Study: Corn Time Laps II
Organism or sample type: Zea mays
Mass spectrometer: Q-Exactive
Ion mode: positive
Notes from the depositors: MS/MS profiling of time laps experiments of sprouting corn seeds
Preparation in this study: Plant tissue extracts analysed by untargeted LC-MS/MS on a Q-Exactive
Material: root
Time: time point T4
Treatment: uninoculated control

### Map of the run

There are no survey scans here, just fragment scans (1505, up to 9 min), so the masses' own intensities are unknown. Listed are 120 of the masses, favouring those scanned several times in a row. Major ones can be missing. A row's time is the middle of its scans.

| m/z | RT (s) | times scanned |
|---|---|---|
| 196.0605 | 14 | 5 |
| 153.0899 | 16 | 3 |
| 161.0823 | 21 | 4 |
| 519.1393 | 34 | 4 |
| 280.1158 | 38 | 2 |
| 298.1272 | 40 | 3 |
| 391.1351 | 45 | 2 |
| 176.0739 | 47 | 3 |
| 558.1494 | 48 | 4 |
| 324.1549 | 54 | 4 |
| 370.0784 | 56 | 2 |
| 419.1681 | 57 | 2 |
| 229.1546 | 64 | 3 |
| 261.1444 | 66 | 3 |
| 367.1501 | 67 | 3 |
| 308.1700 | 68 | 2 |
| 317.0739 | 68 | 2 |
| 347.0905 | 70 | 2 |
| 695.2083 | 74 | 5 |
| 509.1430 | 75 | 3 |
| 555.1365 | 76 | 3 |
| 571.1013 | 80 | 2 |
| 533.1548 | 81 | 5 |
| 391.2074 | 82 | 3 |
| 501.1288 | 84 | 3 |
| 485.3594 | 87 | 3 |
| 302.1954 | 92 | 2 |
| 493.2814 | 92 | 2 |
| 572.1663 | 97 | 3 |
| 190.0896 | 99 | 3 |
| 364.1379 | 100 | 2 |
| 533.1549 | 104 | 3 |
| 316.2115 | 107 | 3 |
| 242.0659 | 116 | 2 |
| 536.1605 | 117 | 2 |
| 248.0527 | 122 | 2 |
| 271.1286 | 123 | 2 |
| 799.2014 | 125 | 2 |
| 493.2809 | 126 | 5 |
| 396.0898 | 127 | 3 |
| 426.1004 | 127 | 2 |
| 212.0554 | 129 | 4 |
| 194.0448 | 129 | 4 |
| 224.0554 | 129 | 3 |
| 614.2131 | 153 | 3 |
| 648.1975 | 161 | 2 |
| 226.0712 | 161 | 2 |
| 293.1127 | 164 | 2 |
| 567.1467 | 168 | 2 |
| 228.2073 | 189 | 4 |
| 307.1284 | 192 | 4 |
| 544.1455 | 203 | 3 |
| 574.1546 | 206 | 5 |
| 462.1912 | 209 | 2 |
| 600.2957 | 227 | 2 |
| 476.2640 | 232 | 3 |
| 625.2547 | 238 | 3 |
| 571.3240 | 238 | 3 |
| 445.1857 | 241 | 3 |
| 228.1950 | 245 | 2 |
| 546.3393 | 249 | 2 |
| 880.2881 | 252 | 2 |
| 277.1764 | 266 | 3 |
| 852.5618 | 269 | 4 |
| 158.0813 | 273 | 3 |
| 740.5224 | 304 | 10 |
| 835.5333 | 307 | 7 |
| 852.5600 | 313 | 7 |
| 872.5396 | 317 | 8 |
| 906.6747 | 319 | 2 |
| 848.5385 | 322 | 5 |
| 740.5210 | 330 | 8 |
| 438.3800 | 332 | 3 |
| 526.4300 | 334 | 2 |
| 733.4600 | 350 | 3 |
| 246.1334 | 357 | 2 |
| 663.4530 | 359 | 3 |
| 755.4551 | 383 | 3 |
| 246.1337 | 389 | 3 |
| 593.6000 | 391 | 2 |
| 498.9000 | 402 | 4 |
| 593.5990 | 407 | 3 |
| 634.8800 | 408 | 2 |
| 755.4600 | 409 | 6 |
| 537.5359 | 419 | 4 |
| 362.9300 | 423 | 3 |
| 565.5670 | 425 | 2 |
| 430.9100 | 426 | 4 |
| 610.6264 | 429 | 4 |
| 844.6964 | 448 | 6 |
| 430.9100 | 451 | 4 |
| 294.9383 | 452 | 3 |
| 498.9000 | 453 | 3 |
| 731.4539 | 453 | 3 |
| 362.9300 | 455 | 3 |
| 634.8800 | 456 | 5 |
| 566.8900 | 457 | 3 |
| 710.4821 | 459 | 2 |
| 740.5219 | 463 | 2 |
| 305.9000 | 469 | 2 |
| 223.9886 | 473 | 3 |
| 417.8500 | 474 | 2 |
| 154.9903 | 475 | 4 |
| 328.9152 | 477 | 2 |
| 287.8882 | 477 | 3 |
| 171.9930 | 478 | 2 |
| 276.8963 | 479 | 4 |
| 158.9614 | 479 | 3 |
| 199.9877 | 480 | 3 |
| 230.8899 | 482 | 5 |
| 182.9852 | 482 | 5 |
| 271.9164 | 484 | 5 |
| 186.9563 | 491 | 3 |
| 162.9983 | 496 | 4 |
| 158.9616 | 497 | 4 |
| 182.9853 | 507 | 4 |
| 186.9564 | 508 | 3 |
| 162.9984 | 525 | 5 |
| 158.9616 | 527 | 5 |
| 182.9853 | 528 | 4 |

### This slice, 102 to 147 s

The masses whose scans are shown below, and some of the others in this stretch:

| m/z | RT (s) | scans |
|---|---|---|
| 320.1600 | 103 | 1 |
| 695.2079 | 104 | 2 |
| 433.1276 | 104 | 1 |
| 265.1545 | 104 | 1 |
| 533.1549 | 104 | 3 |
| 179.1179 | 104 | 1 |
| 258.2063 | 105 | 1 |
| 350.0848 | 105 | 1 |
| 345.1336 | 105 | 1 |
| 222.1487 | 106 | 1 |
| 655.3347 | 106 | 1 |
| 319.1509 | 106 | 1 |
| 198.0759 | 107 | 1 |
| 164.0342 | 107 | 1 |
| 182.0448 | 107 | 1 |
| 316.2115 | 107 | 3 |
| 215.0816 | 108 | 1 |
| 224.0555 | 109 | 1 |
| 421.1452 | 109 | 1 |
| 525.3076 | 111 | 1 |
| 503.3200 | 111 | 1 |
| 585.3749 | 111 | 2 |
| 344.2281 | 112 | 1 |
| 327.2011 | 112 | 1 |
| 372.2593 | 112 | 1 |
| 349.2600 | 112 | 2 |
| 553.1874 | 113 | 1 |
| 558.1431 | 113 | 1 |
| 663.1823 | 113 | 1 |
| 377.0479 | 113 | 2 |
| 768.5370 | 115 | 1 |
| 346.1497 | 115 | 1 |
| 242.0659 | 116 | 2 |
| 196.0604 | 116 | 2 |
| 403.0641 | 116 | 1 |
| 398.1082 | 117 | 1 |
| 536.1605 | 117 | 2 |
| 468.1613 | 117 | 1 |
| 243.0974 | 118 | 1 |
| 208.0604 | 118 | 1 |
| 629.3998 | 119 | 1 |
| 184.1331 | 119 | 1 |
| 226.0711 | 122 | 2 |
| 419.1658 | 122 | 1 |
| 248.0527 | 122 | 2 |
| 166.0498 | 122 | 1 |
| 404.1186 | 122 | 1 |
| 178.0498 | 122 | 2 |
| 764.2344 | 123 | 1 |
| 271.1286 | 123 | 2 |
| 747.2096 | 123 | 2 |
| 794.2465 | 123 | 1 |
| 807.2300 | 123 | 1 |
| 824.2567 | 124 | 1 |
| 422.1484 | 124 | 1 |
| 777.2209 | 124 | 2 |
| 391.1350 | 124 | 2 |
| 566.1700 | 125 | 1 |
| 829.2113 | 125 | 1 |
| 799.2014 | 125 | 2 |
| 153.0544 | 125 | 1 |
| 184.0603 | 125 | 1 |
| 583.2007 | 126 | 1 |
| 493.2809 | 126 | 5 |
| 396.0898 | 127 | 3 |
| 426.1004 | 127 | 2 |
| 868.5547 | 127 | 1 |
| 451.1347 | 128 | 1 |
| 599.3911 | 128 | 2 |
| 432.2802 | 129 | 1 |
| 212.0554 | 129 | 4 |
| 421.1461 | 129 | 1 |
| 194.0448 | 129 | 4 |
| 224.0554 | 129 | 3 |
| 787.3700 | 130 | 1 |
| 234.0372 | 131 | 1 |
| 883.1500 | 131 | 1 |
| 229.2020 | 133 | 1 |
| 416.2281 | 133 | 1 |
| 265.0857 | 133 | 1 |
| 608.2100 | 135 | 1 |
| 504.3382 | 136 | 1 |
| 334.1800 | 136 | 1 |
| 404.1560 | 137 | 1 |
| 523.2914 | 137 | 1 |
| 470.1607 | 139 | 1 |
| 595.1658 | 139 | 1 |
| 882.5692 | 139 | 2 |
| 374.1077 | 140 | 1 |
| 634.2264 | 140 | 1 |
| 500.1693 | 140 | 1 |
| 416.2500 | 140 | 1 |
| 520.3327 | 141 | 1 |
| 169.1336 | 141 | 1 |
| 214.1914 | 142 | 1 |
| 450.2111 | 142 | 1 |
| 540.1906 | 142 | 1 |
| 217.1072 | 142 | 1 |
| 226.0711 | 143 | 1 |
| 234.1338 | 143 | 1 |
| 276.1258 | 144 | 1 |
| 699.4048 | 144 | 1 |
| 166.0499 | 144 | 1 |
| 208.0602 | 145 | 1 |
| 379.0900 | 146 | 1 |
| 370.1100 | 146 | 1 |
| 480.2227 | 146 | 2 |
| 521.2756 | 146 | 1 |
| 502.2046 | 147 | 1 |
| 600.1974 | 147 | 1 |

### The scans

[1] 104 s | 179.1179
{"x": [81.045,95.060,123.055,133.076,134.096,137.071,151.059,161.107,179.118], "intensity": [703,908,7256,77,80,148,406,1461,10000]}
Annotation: Ion formula C10H15N2O+; adduct and structure open. Confidence 0.99.
Peak assignments:
- 81.045 C4H5N2+ (C6H10O lost)
- 95.060 C5H7N2+ (C5H8O lost)
- 123.055 C6H7N2O+ (C4H8 lost)
- 161.107 C10H13N2+ (H2O lost)
- 179.118 C10H15N2O+ precursor

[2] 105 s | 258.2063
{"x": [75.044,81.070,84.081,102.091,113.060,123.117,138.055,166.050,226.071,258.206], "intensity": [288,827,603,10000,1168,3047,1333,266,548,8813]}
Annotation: C14H28NO3+; most likely C14H27NO3 as [M+H]+. No structure assigned. Confidence 0.74.
Peak assignments:
- 81.070 C6H9+
- 84.081 C5H10N+
- 102.091 C5H12NO+
- 113.060 C6H9O2+
- 123.117 C9H15+
- 258.206 C14H28NO3+ precursor
Candidates for C14H27NO3 [M+H]+, with the chance of each:
- 0.06 CCC(=O)OC1CC(C)(C)N(CCO)C(C)(C)C1 (in silico)
- 0.06 CCOC(=O)C1CC(C)(C)N(CCO)C(C)(C)C1
- 0.88 none of these

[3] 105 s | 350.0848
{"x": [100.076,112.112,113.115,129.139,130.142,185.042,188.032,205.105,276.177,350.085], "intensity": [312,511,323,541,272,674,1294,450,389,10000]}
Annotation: Best ion formula, uncertain: C14H17NNaO8+. Confidence 0.63.
Peak assignments:
- 100.076 C5H10NO+
- 112.112 C7H14N+
- 185.042 C6H10NaO5+
- 188.032 C8H7NNaO3+
- 350.085 C14H17NNaO8+ precursor
Candidates for C14H17NO8 [M+Na]+, with the chance of each:
- 0.18 HBOA + O-Hex, O=C1Nc2ccccc2OC1OC1OC(CO)C(O)C(O)C1O
- 0.06 O=C1Oc2ccccc2NC1OC1OC(CO)C(O)C(O)C1O
- 0.76 none of these

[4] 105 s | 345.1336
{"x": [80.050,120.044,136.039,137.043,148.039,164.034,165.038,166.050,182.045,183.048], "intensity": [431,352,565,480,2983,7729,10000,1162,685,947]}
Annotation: Unknown.

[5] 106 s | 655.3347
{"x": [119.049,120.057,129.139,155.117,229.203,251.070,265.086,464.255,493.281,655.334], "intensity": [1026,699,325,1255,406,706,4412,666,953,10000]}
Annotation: C34H47N4O9+; most likely C34H46N4O9 as [M+H]+. No structure assigned. Confidence 0.87.
Peak assignments:
- 119.049 C8H7O+
- 120.057 C8H8O+•
- 129.139 C7H17N2+
- 155.117 C8H15N2O+
- 229.203 C11H25N4O+
- 251.070 C16H11O3+
- 265.086 C17H13O3+
- 464.255 C27H34N3O4+
- 493.281 C28H37N4O4+
- 655.334 C34H47N4O9+ precursor

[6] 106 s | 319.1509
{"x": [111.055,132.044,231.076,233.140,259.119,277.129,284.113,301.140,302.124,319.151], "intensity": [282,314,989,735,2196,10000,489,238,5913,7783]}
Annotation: Best ion formula, uncertain: C14H19N6O3+. Confidence 0.77.
Peak assignments:
- 231.076 C12H11N2O3+ (C2H8N4 lost)
- 233.140 C12H17N4O+ (C2H2N2O2 lost)
- 259.119 C13H15N4O2+ (CH4N2O lost)
- 277.129 C13H17N4O3+ (CH2N2 lost)
- 284.113 C14H14N5O2+ (H2O + NH3 lost)
- 302.124 C14H16N5O3+ (NH3 lost)
- 319.151 C14H19N6O3+ precursor

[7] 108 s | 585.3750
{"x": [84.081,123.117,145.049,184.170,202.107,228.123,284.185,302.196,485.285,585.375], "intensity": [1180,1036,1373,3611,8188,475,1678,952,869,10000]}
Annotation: C30H53N2O9+; most likely C30H52N2O9 as [M+H]+. No structure assigned. A better scan would help confirm this. Confidence 0.73.
Peak assignments:
- 84.081 C5H10N+
- 123.117 C9H15+
- 145.049 C6H9O4+
- 184.170 C11H22NO+
- 202.107 C9H16NO4+
- 228.123 C11H18NO4+
- 284.185 C15H26NO4+
- 302.196 C15H28NO5+
- 485.285 C24H41N2O8+
- 585.375 C30H53N2O9+ precursor
Candidates for C30H52N2O9 [M+H]+, with the chance of each:
- 0.12 CC1(C)CC(O)CC(C)(C)N1CCOC(=O)CCC(=O)OC1CC(C)(C)N(CCOC(=O)CCC(=O)O)C(C)(C)C1 (in silico)
- 0.88 none of these

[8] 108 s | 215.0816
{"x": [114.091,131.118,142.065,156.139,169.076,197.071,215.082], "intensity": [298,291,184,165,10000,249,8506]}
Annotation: C12H11N2O2+; most likely C12H10N2O2 as [M+H]+. No structure assigned. Confidence 0.89.
Peak assignments:
- 169.076 C11H9N2+ (CH2O2 lost)
- 215.082 C12H11N2O2+ precursor
Candidates for C12H10N2O2 [M+H]+, with the chance of each:
- 0.27 4,9-dihydro-3H-pyrido[3,4-b]indole-3-carboxylic acid, O=C(O)C1Cc2c([nH]c3ccccc23)C=N1
- 0.04 2,3-dihydro-1H-perimidine-2-carboxylic acid, O=C(O)C1Nc2cccc3cccc(c23)N1
- 0.69 none of these

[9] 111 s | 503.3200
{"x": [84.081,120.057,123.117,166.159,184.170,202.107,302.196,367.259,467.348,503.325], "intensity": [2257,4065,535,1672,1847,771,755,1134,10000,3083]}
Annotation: By mass alone: 166.159 C11H20N+, 123.117 C9H15+, 84.081 C5H10N+.

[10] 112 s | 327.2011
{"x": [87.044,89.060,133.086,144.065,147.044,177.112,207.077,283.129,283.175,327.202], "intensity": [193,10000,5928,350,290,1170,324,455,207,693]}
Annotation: [M+H]+ of C14H30O8: heptaethylene glycol, OCCOCCOCCOCCOCCOCCOCCO. Confidence 0.97.
Peak assignments:
- 89.060 C4H9O2+ (*CCOCCO)
- 133.086 C6H13O3+ (*CCOCCOCCO)
- 177.112 C8H17O4+ (*CCOCCOCCOCCO)
- 327.202 C14H31O8+ precursor
Candidates for C14H30O8 [M+H]+, with the chance of each:
- 0.97 heptaethylene glycol, OCCOCCOCCOCCOCCOCCOCCO
- 0.03 none of these

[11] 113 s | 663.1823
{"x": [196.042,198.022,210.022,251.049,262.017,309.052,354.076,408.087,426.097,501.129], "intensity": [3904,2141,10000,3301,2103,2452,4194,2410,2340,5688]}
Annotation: Best ion formula, uncertain: C25H35N4O15S+. Confidence 0.81.
Peak assignments:
- 196.042 C9H10NO2S+
- 198.022 C8H8NO3S+
- 210.022 C9H8NO3S+
- 501.129 C19H25N4O10S+

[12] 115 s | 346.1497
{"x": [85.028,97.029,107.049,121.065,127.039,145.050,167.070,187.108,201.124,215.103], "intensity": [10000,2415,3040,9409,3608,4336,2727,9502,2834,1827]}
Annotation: C15H24NO8+; most likely C15H20O8 as [M+NH4]+. No structure assigned. Confidence 0.97.
Peak assignments:
- 85.028 C4H5O2+
- 97.029 C5H5O2+
- 107.049 C7H7O+
- 121.065 C8H9O+
- 127.039 C6H7O3+
- 145.050 C6H9O4+
- 167.070 C9H11O3+

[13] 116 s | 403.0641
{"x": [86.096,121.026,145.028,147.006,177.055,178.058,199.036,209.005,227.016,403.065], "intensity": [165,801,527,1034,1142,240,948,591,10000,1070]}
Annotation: C17H16NaO10+; most likely C17H16O10 as [M+Na]+. No structure assigned. Confidence 0.97.
Peak assignments:
- 121.026 C5H6NaO2+
- 145.028 C9H5O2+
- 147.006 C6H4NaO3+
- 177.055 C10H9O3+
- 199.036 C10H8NaO3+
- 209.005 C7H6NaO6+
- 227.016 C7H8NaO7+
- 403.065 C17H16NaO10+ precursor

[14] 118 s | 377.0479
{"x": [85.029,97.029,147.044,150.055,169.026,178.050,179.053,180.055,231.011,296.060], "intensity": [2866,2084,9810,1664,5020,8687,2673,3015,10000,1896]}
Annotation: C15H14NaO10+; most likely C15H14O10 as [M+Na]+. No structure assigned. Confidence 0.99.
Peak assignments:
- 85.029 C4H5O2+
- 97.029 C5H5O2+
- 147.044 C9H7O2+
- 169.026 C9H6NaO2+
- 180.055 C11H9NaO+•
- 231.011 C6H8NaO8+
Candidates for C15H14O10 [M+Na]+, with the chance of each:
- 0.44 O=C(O)CC(O)(C(=O)O)C(OC(=O)C=Cc1ccc(O)cc1)C(=O)O
- 0.56 none of these

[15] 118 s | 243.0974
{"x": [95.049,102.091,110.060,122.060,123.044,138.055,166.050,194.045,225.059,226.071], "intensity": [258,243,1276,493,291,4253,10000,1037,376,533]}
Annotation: C10H15N2O5+; most likely C10H11NO5 as [M+NH4]+. No structure assigned. Confidence 0.98.
Peak assignments:
- 110.060 C6H8NO+
- 122.060 C7H8NO+
- 138.055 C7H8NO2+
- 166.050 C8H8NO3+ (C2H7NO2 lost)
- 194.045 C9H8NO4+
- 226.071 C10H12NO5+ (NH3 lost)
Candidates for C10H11NO5 [M+NH4]+, with the chance of each:
- 0.18 HDMBOA, COc1ccc2c(c1)OC(O)C(=O)N2OC
- 0.03 COC(=O)C(=O)Nc1cc(OC)ccc1O (in silico)
- 0.79 none of these

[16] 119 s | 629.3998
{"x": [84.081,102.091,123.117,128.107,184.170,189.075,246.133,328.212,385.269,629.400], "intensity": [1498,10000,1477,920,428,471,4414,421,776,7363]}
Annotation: Best ion formula, uncertain: C32H57N2O10+. Confidence 0.60.
Peak assignments:
- 84.081 C5H10N+
- 102.091 C5H12NO+
- 123.117 C9H15+
- 128.107 C7H14NO+
- 184.170 C11H22NO+
- 189.075 C8H13O5+
- 246.133 C11H20NO5+
- 328.212 C17H30NO5+
- 385.269 C20H37N2O5+
- 629.400 C32H57N2O10+ precursor
Candidates for C32H56N2O10 [M+H]+, with the chance of each:
- 0.14 CC1(C)CC(OC(=O)CCC(=O)OCCOC(=O)CCC(=O)OC2CC(C)(C)N(CCO)C(C)(C)C2)CC(C)(C)N1CCO (in silico)
- 0.86 none of these

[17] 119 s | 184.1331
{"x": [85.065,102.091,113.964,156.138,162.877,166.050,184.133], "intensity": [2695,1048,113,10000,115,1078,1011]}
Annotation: Ion formula C10H18NO2+; adduct and structure open. Confidence 1.00.
Peak assignments:
- 85.065 C5H9O+ (C5H9NO lost)
- 102.091 C5H12NO+ (C5H6O lost)
- 156.138 C9H18NO+ (CO lost)
- 184.133 C10H18NO2+ precursor

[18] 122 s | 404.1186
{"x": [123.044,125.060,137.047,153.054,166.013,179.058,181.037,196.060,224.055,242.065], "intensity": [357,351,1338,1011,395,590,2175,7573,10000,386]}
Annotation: Tentatively COc1ccc2c(c1OC)OC(OC1OC(CO)C(O)C(O)C1O)C(=O)N2O or a related isomer (C16H21NO11, [M+H]+). Confidence 0.58. Class: Organooxygen compounds.
Peak assignments:
- 137.047 C7H7NO2+•
- 153.054 C8H9O3+
- 181.037 C8H7NO4+•
- 196.060 C9H10NO4+
- 224.055 C10H10NO5+

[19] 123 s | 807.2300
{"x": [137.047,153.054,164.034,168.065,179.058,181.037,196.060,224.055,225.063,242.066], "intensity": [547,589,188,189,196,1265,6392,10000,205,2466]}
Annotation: Elutes with scan 18, and the two masses fit one molecule, C16H21NO11, as [M+H]+ there and [2M+H]+ here. The ion is then C32H43N2O22+.
Peak assignments:
- 153.054 C8H9O3+
- 181.037 C8H7NO4+•
- 196.060 C9H10NO4+
- 224.055 C10H10NO5+
- 242.066 C10H12NO6+

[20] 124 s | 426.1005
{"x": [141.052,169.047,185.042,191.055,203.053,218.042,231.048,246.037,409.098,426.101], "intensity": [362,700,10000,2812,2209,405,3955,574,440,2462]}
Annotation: Appears at about the same time as scan 18, and together they fit one molecule, C16H21NO11, as [M+H]+ there and [M+Na]+ here. So this ion is probably C16H21NNaO11+.
Peak assignments:
- 169.047 C6H10NaO4+
- 185.042 C6H10NaO5+
- 191.055 C7H11O6+
- 203.053 C6H12NaO6+
- 218.042 C9H9NNaO4+
- 231.048 C7H12NaO7+
- 246.037 C10H9NNaO5+
- 426.101 C16H21NNaO11+ precursor
Candidates for C16H21NO11 [M+Na]+, with the chance of each:
- 0.46 COc1ccc2c(c1OC)OC(OC1OC(CO)C(O)C(O)C1O)C(=O)N2O
- 0.05 COc1ccc2c(c1)OC(O)(C1(O)C(O)OC(CO)C(O)C1O)C(=O)N2OC
- 0.04 COc1cc2c(cc1OC)N(O)C(=O)C(OC1OC(CO)C(O)C(O)C1O)O2 (in silico)
- 0.04 COc1c(CO)ccc2c1OC(OC1OC(CO)C(O)C(O)C1O)C(=O)N2O
- 0.41 none of these

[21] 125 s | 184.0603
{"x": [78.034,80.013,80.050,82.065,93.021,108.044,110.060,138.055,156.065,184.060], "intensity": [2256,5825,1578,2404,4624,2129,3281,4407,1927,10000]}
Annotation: C8H10NO4+; most likely C8H9NO4 as [M+H]+. No structure assigned. Confidence 0.99. Class: Pyridines and derivatives.
Peak assignments:
- 78.034 C5H4N+
- 80.013 C4H2NO+
- 80.050 C5H6N+
- 82.065 C5H8N+
- 93.021 C5H3NO+•
- 108.044 C6H6NO+ (C2H4O3 lost)
- 110.060 C6H8NO+ (C2H2O3 lost)
- 138.055 C7H8NO2+ (CH2O2 lost)
- 156.065 C7H10NO3+ (CO lost)
- 184.060 C8H10NO4+ precursor
Candidates for C8H9NO4 [M+H]+, with the chance of each:
- 0.11 3,6-dimethoxypyridine-2-carboxylic acid, COc1ccc(OC)c(C(=O)O)n1
- 0.89 none of these

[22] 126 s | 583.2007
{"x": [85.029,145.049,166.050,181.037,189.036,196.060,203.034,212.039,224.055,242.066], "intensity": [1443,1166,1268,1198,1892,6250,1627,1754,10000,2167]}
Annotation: C22H35N2O16+; most likely C22H31NO16 as [M+NH4]+. No structure assigned. Confidence 0.94.
Peak assignments:
- 85.029 C4H5O2+
- 145.049 C6H9O4+
- 166.050 C8H8NO3+
- 181.037 C8H7NO4+•
- 189.036 C2H9N2O8+
- 196.060 C9H10NO4+
- 203.034 C11H7O4+
- 212.039 C5H10NO8+
- 224.055 C10H10NO5+
- 242.066 C10H12NO6+

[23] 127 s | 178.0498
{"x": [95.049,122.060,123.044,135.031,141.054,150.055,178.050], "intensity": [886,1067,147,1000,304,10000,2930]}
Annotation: C9H8NO3+; most likely C9H7NO3 as [M+H]+. No structure assigned. Confidence 0.82.
Peak assignments:
- 95.049 C6H7O+ (C3HNO2 lost)
- 122.060 C7H8NO+ (C2O2 lost)
- 135.031 C7H5NO2+•
- 150.055 C8H8NO2+ (CO lost)
- 178.050 C9H8NO3+ precursor
Candidates for C9H7NO3 [M+H]+, with the chance of each:
- 0.18 5-Methoxyisatin, COc1ccc2c(c1)C(=O)C(=O)N2
- 0.82 none of these

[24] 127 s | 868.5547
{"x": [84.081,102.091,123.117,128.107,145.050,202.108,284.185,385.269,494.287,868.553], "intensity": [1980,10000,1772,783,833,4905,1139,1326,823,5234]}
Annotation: By mass alone: 123.117 C9H15+, 84.081 C5H10N+.

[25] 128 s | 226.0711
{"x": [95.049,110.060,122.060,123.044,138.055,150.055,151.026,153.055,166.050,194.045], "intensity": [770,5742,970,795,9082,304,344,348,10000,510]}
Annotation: Comes out with scan 15, and together they fit one molecule, C10H11NO5, as [M+NH4]+ there and [M+H]+ here. Level 3: C10H11NO5 | [M+H]+ | HDMBOA or isomer | COc1ccc2c(c1)OC(O)C(=O)N2OC.
Peak assignments:
- 110.060 C6H8NO+
- 122.060 C7H8NO+
- 138.055 C7H8NO2+ (C3H4O3 lost)
- 150.055 C8H8NO2+ (C2H4O3 lost)
- 166.050 C8H8NO3+ (C2H4O2 lost)

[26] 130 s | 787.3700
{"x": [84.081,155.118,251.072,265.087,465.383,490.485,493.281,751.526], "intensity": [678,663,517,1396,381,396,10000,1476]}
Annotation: By mass alone: 155.118 C8H15N2O+, 84.081 C5H10N+.

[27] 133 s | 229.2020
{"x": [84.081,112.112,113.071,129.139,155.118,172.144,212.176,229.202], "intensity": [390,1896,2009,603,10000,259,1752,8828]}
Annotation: Ion formula C11H25N4O+; adduct and structure open. Confidence 0.99.
Peak assignments:
- 112.112 C7H14N+
- 113.071 C5H9N2O+
- 129.139 C7H17N2+
- 155.118 C8H15N2O+ (C3H10N2 lost)
- 212.176 C11H22N3O+ (NH3 lost)
- 229.202 C11H25N4O+ precursor

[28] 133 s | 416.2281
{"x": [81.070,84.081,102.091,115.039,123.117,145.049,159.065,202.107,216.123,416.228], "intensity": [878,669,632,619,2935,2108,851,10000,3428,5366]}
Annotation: C20H34NO8+; most likely C20H33NO8 as [M+H]+. No structure assigned. Confidence 0.95.
Peak assignments:
- 81.070 C6H9+
- 84.081 C5H10N+
- 102.091 C5H12NO+
- 115.039 C5H7O3+
- 123.117 C9H15+
- 145.049 C6H9O4+
- 159.065 C7H11O4+
- 202.107 C9H16NO4+
- 216.123 C10H18NO4+
- 416.228 C20H34NO8+ precursor
Candidates for C20H33NO8 [M+H]+, with the chance of each:
- 0.21 COC(=O)CCC(=O)OC1CC(C)(C)N(CCOC(=O)CCC(=O)O)C(C)(C)C1 (in silico)
- 0.79 none of these

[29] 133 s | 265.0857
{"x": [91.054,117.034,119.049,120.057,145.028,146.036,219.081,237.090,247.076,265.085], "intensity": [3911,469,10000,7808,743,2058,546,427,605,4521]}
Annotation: Ion formula C17H13O3+; adduct and structure open. Confidence 0.98.
Peak assignments:
- 91.054 C7H7+
- 117.034 C8H5O+
- 119.049 C8H7O+
- 120.057 C8H8O+•
- 145.028 C9H5O2+
- 146.036 C9H6O2+•
- 219.081 C16H11O+ (CH2O2 lost)
- 237.090 C16H13O2+ (CO lost)
- 247.076 C17H11O2+ (H2O lost)
- 265.085 C17H13O3+ precursor

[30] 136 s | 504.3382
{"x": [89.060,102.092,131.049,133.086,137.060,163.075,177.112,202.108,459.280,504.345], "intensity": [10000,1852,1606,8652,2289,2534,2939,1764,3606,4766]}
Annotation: Best ion formula, uncertain: C22H50NO11+. Confidence 0.58.
Peak assignments:
- 89.060 C4H9O2+
- 131.049 C9H7O+
- 133.086 C6H13O3+
- 137.060 C8H9O2+
- 163.075 C10H11O2+
- 177.112 C8H17O4+
- 202.108 C9H16NO4+
- 459.280 C20H43O11+ (C2H7N lost)
Candidates for C22H46O11 [M+NH4]+, with the chance of each:
- 0.38 OCCOCCOCCOCCOCCCCOCCOCCOCCOCCOCCO
- 0.62 none of these

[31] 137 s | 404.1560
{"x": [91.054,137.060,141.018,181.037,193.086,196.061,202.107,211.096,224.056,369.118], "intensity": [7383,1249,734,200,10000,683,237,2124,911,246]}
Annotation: C17H26NO10+; most likely C17H22O10 as [M+NH4]+. No structure assigned. Confidence 0.99.
Peak assignments:
- 91.054 C7H7+
- 137.060 C8H9O2+
- 141.018 C6H5O4+
- 193.086 C11H13O3+
- 196.061 C9H10NO4+
- 211.096 C11H15O4+
- 224.056 C10H10NO5+
Candidates for C17H22O10 [M+NH4]+, with the chance of each:
- 0.07 O=C(Cc1ccccc1)OCC(CO)OC1OC(C(=O)O)C(O)C(O)C1O (in silico)
- 0.04 O=C(Cc1ccccc1)OCC(O)COC1OC(C(=O)O)C(O)C(O)C1O (in silico)
- 0.89 none of these

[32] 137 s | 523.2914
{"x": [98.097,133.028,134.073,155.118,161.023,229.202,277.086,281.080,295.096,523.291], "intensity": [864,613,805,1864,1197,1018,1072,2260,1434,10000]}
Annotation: C29H39N4O5+; most likely C29H38N4O5 as [M+H]+. No structure assigned. Confidence 0.97.
Peak assignments:
- 98.097 C6H12N+
- 133.028 C8H5O2+
- 134.073 C9H10O+•
- 155.118 C8H15N2O+
- 161.023 C9H5O3+
- 229.202 C11H25N4O+
- 277.086 C18H13O3+
- 281.080 C17H13O4+
- 295.096 C18H15O4+
- 523.291 C29H39N4O5+ precursor
Candidates for C29H38N4O5 [M+H]+, with the chance of each:
- 0.11 Ephedradine B, COc1cc(C2Oc3ccc4cc3C2C(=O)N2CCCCNCCCNC4CC(O)=NCCC2)ccc1O
- 0.06 COc1cc2cc3c1OC(c1ccc(O)cc1)C3C(=O)N1CCCCNCCCNC2CC(=O)NCCC1
- 0.05 COc1ccc(C2Oc3c(O)cc4cc3C2C(=O)N2CCCCNCCCNC4CC(=O)NCCC2)cc1 (in silico)
- 0.78 none of these

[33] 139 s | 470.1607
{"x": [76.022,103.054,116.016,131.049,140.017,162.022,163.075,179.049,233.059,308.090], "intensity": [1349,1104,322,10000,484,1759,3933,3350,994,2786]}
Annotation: C20H28N3O8S+; most likely C20H27N3O8S as [M+H]+. No structure assigned. Confidence 0.99. Class: Carboxylic acids and derivatives.
Peak assignments:
- 76.022 C2H6NS+
- 103.054 C8H7+
- 131.049 C9H7O+
- 140.017 C6H6NOS+
- 162.022 C5H8NO3S+
- 163.075 C10H11O2+
Candidates for C20H27N3O8S [M+H]+, with the chance of each:
- 0.23 COc1cc(C=CCSCC(NC(=O)CCC(N)C(=O)O)C(=O)NCC(=O)O)ccc1O
- 0.05 COc1cc(C=CCNC(CCC(=O)NC(CS)C(=O)NCC(=O)O)C(=O)O)ccc1O (in silico)
- 0.72 none of these

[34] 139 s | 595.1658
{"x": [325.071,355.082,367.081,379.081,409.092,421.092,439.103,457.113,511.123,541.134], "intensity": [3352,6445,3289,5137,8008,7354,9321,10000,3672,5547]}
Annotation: Ion formula C27H31O15+; adduct and structure open. Confidence 1.00.
Peak assignments:
- 325.071 C18H13O6+
- 355.082 C19H15O7+
- 367.081 C20H15O7+
- 457.113 C23H21O10+
- 511.123 C26H23O11+
- 541.134 C27H25O12+ (3 H2O lost)

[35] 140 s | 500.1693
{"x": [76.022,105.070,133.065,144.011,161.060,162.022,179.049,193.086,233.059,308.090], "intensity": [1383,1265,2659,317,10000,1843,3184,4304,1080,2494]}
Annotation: C21H30N3O9S+; most likely C21H29N3O9S as [M+H]+. No structure assigned. Confidence 1.00. Class: Carboxylic acids and derivatives.
Peak assignments:
- 76.022 C2H6NS+
- 105.070 C8H9+
- 133.065 C9H9O+
- 161.060 C10H9O2+
- 162.022 C5H8NO3S+
- 193.086 C11H13O3+
Candidates for C21H29N3O9S [M+H]+, with the chance of each:
- 0.43 S-sinapylglutathione, COc1cc(C=CCSCC(NC(=O)CCC(N)C(=O)O)C(=O)NCC(=O)O)cc(OC)c1O
- 0.06 sinapyl-glutathione, COc1cc(C=CCNC(CCC(=O)NC(CS)C(=O)NCC(=O)O)C(=O)O)cc(OC)c1O
- 0.51 none of these

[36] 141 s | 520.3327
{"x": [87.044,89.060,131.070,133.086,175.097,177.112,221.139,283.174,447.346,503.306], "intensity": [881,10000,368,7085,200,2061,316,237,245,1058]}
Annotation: [M+NH4]+, C22H46O12, C(COCCOCCOCCOCCOCCO)OCCOCCOCCOCCOCCO, undecaethylene glycol [level 2].
Peak assignments:
- 87.044 C4H7O2+
- 89.060 C4H9O2+ (*CCOCCO)
- 131.070 C6H11O3+
- 133.086 C6H13O3+ (*CCOCCOCCO)
- 175.097 C8H15O4+
- 177.112 C8H17O4+ (*CCOCCOCCOCCO)
- 221.139 C10H21O5+ (*CCOCCOCCOCCOCCO)
- 503.306 C22H47O12+ (NH3 lost)

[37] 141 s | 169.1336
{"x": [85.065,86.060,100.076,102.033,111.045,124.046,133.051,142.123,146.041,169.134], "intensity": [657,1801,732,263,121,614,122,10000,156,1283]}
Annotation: C9H17N2O+; most likely C9H16N2O as [M+H]+. No structure assigned. Confidence 0.94.
Peak assignments:
- 85.065 C5H9O+ (C4H8N2 lost)
- 86.060 C4H8NO+ (C5H9N lost)
- 100.076 C5H10NO+ (C4H7N lost)
- 142.123 C8H16NO+ (HCN lost)
- 169.134 C9H17N2O+ precursor
Candidates for C9H16N2O [M+H]+, with the chance of each:
- 0.16 4-butylmorpholine-3-carbonitrile, CCCCN1CCOCC1C#N
- 0.84 none of these

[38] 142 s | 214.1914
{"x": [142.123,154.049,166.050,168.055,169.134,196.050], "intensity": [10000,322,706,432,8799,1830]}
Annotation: C11H24N3O+; most likely C11H23N3O as [M+H]+. No structure assigned. Confidence 0.73.
Peak assignments:
- 142.123 C8H16NO+ (C3H8N2 lost)
- 169.134 C9H17N2O+ (C2H7N lost)

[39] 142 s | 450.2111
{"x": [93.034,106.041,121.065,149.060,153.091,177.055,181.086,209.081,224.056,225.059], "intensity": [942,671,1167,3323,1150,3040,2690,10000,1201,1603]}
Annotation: C23H32NO8+; most likely C23H28O8 as [M+NH4]+. No structure assigned. Confidence 0.96.
Peak assignments:
- 93.034 C6H5O+
- 121.065 C8H9O+
- 149.060 C9H9O2+
- 153.091 C9H13O2+
- 177.055 C10H9O3+
- 181.086 C10H13O3+
- 209.081 C11H13O4+
- 224.056 C10H10NO5+

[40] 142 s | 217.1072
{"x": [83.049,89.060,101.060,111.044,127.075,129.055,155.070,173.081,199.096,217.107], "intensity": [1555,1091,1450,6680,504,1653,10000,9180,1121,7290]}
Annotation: Ion formula C10H17O5+; adduct and structure open. Confidence 0.99.
Peak assignments:
- 83.049 C5H7O+
- 89.060 C4H9O2+
- 101.060 C5H9O2+
- 111.044 C6H7O2+
- 127.075 C7H11O2+ (C3H6O3 lost)
- 129.055 C6H9O3+ (C4H8O2 lost)
- 155.070 C8H11O3+ (C2H6O2 lost)
- 173.081 C8H13O4+ (C2H4O lost)
- 199.096 C10H15O4+ (H2O lost)
- 217.107 C10H17O5+ precursor

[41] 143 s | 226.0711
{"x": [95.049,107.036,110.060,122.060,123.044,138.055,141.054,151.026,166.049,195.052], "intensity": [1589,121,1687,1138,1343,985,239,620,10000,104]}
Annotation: Ion formula C10H12NO5+; adduct and structure open. Confidence 1.00.
Peak assignments:
- 95.049 C6H7O+
- 110.060 C6H8NO+
- 122.060 C7H8NO+
- 123.044 C7H7O2+
- 138.055 C7H8NO2+ (C3H4O3 lost)
- 166.049 C8H8NO3+ (C2H4O2 lost)

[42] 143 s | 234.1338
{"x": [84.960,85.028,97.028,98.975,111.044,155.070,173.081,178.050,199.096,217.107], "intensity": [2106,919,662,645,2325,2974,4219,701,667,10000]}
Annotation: Ion formula C10H20NO5+; adduct and structure open. Confidence 1.00.
Peak assignments:
- 85.028 C4H5O2+
- 97.028 C5H5O2+
- 111.044 C6H7O2+
- 155.070 C8H11O3+
- 173.081 C8H13O4+ (C2H7NO lost)
- 199.096 C10H15O4+ (H2O + NH3 lost)
- 217.107 C10H17O5+ (NH3 lost)

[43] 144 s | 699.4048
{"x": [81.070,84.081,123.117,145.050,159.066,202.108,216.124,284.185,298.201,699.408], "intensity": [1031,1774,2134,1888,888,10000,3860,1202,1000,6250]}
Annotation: By mass alone: 123.117 C9H15+, 84.081 C5H10N+, 81.070 C6H9+.

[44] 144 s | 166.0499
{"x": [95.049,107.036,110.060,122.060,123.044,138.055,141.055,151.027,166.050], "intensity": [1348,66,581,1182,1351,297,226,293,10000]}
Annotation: C8H7NO3, [M+H]+: Coixol or an isomer (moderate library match). COc1ccc2[nH]c(=O)oc2c1.
Peak assignments:
- 95.049 C6H7O+ (C2HNO2 lost)
- 110.060 C6H8NO+ (C2O2 lost)
- 122.060 C7H8NO+ (CO2 lost)
- 123.044 C7H7O2+ (HNCO lost)
- 138.055 C7H8NO2+ (CO lost)
- 151.027 C7H5NO3+•
- 166.050 C8H8NO3+ precursor

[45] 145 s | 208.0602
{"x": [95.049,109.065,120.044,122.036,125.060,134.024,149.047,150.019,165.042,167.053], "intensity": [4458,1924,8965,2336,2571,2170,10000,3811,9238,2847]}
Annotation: Best ion formula, uncertain: C10H10NO4+. Confidence 0.81.
Peak assignments:
- 95.049 C6H7O+
- 109.065 C7H9O+ (C3HNO3 lost)
- 120.044 C7H6NO+ (C3H4O3 lost)
- 122.036 C7H6O2+•
- 125.060 C7H9O2+ (C3HNO2 lost)
- 134.024 C7H4NO2+ (C3H6O2 lost)
- 149.047 C8H7NO2+•
- 150.019 C7H4NO3+ (C3H6O lost)
- 165.042 C8H7NO3+•

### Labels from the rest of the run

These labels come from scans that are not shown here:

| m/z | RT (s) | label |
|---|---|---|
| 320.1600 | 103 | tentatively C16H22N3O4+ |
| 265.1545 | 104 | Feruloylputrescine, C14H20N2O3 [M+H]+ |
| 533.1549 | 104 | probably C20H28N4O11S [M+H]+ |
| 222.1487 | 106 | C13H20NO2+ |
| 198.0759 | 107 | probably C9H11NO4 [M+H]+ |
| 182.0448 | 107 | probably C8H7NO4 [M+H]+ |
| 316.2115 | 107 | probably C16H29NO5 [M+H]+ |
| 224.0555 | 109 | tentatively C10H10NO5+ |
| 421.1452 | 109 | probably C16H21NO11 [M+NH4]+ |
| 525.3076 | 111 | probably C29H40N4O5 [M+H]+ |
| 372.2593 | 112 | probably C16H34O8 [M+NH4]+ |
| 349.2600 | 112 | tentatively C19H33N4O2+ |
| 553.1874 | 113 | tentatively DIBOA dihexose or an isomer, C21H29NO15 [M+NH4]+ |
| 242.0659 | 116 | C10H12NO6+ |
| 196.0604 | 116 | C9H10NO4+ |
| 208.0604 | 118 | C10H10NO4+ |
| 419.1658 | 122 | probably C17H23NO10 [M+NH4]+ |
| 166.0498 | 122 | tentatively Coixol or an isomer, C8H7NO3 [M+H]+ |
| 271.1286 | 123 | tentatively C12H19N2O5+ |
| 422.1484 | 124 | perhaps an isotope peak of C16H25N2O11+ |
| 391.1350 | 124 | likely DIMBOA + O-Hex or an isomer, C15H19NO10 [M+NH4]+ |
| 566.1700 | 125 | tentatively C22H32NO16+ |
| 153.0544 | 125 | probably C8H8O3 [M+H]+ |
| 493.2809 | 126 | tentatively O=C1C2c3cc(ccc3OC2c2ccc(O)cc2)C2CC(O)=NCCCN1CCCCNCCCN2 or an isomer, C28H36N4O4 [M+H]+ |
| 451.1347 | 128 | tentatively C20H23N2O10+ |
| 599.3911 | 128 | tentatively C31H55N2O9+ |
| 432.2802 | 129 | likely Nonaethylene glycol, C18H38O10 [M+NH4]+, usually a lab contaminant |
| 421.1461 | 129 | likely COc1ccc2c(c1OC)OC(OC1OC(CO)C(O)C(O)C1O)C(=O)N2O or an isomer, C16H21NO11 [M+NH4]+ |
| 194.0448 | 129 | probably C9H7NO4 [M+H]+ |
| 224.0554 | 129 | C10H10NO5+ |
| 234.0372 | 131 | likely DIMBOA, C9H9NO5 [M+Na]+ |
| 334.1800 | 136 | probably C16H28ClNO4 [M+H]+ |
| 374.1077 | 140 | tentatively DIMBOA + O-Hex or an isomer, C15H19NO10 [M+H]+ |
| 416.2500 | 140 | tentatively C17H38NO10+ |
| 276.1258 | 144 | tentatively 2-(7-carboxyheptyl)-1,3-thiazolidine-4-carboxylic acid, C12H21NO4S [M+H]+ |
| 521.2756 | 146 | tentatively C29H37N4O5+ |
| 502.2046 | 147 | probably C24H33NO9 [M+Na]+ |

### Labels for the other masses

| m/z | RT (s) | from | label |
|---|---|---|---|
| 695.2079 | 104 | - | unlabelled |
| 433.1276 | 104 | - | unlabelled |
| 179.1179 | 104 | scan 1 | C10H15N2O+ |
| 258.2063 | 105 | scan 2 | probably C14H27NO3 [M+H]+ |
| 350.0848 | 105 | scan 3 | tentatively C14H17NNaO8+ |
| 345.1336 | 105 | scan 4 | unlabelled |
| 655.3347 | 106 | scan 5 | probably C34H46N4O9 [M+H]+ |
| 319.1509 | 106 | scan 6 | tentatively C14H19N6O3+ |
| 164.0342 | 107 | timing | probably [M+H-H2O]+ of the molecule that gives 182.0448 (C8H7NO4) |
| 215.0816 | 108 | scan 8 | probably C12H10N2O2 [M+H]+ |
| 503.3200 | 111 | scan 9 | unlabelled |
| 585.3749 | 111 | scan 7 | probably C30H52N2O9 [M+H]+ |
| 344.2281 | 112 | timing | probably [M+NH4]+ of the molecule that gives 327.2011 (heptaethylene glycol), usually a lab contaminant |
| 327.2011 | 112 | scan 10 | heptaethylene glycol, C14H30O8 [M+H]+, usually a lab contaminant |
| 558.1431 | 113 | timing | probably [M+Na]+ of the molecule that gives 553.1874 (tentatively DIBOA dihexose or an isomer) |
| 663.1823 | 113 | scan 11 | tentatively C25H35N4O15S+ |
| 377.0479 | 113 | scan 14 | probably C15H14O10 [M+Na]+ |
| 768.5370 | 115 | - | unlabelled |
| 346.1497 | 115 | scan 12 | probably C15H20O8 [M+NH4]+ |
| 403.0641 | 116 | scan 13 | probably C17H16O10 [M+Na]+ |
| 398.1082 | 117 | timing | probably [M+NH4]+ of the molecule that gives 403.0641 (C17H16O10) |
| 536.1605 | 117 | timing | probably [M+H]+ of the molecule that gives 553.1874 (tentatively DIBOA dihexose or an isomer) |
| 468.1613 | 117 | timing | probably [2M+NH4]+ of the molecule that gives 226.0711 (tentatively HDMBOA or an isomer) |
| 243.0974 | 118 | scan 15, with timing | probably [M+NH4]+ of the molecule that gives 226.0711 (tentatively HDMBOA or an isomer) |
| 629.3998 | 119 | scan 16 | tentatively C32H57N2O10+ |
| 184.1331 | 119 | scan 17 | C10H18NO2+ |
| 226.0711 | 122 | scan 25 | tentatively HDMBOA or an isomer, C10H11NO5 [M+H]+ |
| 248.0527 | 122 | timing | probably [M+Na]+ of the molecule that gives 226.0711 (tentatively HDMBOA or an isomer) |
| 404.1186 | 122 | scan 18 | tentatively COc1ccc2c(c1OC)OC(OC1OC(CO)C(O)C(O)C1O)C(=O)N2O or an isomer, C16H21NO11 [M+H]+ |
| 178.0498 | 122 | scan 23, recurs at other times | probably C9H7NO3 [M+H]+ (perhaps background, or a peak's tail) |
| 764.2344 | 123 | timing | probably [2M+NH4]+ of the molecule that gives 391.1350 (likely DIMBOA + O-Hex or an isomer) |
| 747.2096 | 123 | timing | probably [2M+H]+ of the molecule that gives 391.1350 (likely DIMBOA + O-Hex or an isomer) |
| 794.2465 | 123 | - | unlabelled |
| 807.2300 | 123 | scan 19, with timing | probably [2M+H]+ of the molecule that gives 404.1186 (C16H21NO11) |
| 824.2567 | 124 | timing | probably [2M+NH4]+ of the molecule that gives 404.1186 (C16H21NO11) |
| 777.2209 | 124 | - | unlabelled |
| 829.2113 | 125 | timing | probably [2M+Na]+ of the molecule that gives 421.1461 (C16H21NO11) |
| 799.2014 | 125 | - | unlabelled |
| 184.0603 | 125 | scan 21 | probably C8H9NO4 [M+H]+ |
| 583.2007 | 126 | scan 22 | probably C22H31NO16 [M+NH4]+ |
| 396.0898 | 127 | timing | probably [M+Na]+ of the molecule that gives 391.1350 (likely DIMBOA + O-Hex or an isomer) |
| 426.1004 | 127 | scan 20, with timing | probably [M+Na]+ of the molecule that gives 421.1461 (C16H21NO11) |
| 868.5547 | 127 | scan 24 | unlabelled |
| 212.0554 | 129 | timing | probably [M+H]+ of the molecule that gives 234.0372 (likely DIMBOA) |
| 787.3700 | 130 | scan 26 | unlabelled |
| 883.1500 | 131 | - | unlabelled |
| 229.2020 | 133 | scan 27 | C11H25N4O+ |
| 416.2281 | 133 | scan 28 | probably C20H33NO8 [M+H]+ |
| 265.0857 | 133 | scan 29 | C17H13O3+ |
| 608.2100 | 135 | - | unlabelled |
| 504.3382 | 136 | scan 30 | tentatively C22H50NO11+ |
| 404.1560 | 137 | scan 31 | probably C17H22O10 [M+NH4]+ |
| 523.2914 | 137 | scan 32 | probably C29H38N4O5 [M+H]+ |
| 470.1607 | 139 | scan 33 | probably C20H27N3O8S [M+H]+ |
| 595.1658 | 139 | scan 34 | C27H31O15+ |
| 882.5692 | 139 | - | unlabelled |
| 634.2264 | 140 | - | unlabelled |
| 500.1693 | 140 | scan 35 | probably C21H29N3O9S [M+H]+ |
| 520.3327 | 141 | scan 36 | putatively undecaethylene glycol, C22H46O12 [M+NH4]+, usually a lab contaminant |
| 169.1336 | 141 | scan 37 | probably C9H16N2O [M+H]+ |
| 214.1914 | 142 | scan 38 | probably C11H23N3O [M+H]+ |
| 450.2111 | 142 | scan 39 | probably C23H28O8 [M+NH4]+ |
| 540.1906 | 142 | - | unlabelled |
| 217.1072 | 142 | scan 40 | C10H17O5+ |
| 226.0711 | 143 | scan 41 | C10H12NO5+ |
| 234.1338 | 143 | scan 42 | C10H20NO5+ |
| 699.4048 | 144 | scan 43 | unlabelled |
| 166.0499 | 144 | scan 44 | tentatively Coixol or an isomer, C8H7NO3 [M+H]+ |
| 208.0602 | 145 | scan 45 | tentatively C10H10NO4+ |
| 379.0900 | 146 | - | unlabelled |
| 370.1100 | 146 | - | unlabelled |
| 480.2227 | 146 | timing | probably [M+H]+ of the molecule that gives 502.2046 (C24H33NO9) |
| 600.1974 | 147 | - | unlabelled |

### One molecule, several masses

- At 107 s, 2 masses probably come from one molecule, C8H7NO4: 182.0448 [M+H]+ and 164.0342 [M+H-H2O]+.
- At 112 s, 2 masses probably come from one molecule, heptaethylene glycol (C14H30O8), usually a lab contaminant: 327.2011 [M+H]+ and 344.2281 [M+NH4]+.
- At 113 s, 3 masses probably come from one molecule, tentatively DIBOA dihexose or an isomer (C21H29NO15): 553.1874 [M+NH4]+, 536.1605 [M+H]+ and 558.1431 [M+Na]+.
- At 116 s, 2 masses probably come from one molecule, C17H16O10: 403.0641 [M+Na]+ and 398.1082 [M+NH4]+.
- At 122 s, 4 masses probably come from one molecule, tentatively HDMBOA or an isomer (C10H11NO5): 226.0711 [M+H]+, 248.0527 [M+Na]+, 243.0974 [M+NH4]+ and 468.1613 [2M+NH4]+.
- At 122 s, 3 masses probably come from one molecule, tentatively COc1ccc2c(c1OC)OC(OC1OC(CO)C(O)C(O)C1O)C(=O)N2O or an isomer (C16H21NO11): 404.1186 [M+H]+, 807.2300 [2M+H]+ and 824.2567 [2M+NH4]+.
- At 124 s, 4 masses probably come from one molecule, likely DIMBOA + O-Hex or an isomer (C15H19NO10): 391.1350 [M+NH4]+, 396.0898 [M+Na]+, 747.2096 [2M+H]+ and 764.2344 [2M+NH4]+.
- At 129 s, 3 masses probably come from one molecule, likely COc1ccc2c(c1OC)OC(OC1OC(CO)C(O)C(O)C1O)C(=O)N2O or an isomer (C16H21NO11): 421.1461 [M+NH4]+, 426.1004 [M+Na]+ and 829.2113 [2M+Na]+.
- At 131 s, 2 masses probably come from one molecule, likely DIMBOA (C9H9NO5): 234.0372 [M+Na]+ and 212.0554 [M+H]+.
- At 147 s, 2 masses probably come from one molecule, C24H33NO9: 502.2046 [M+Na]+ and 480.2227 [M+H]+.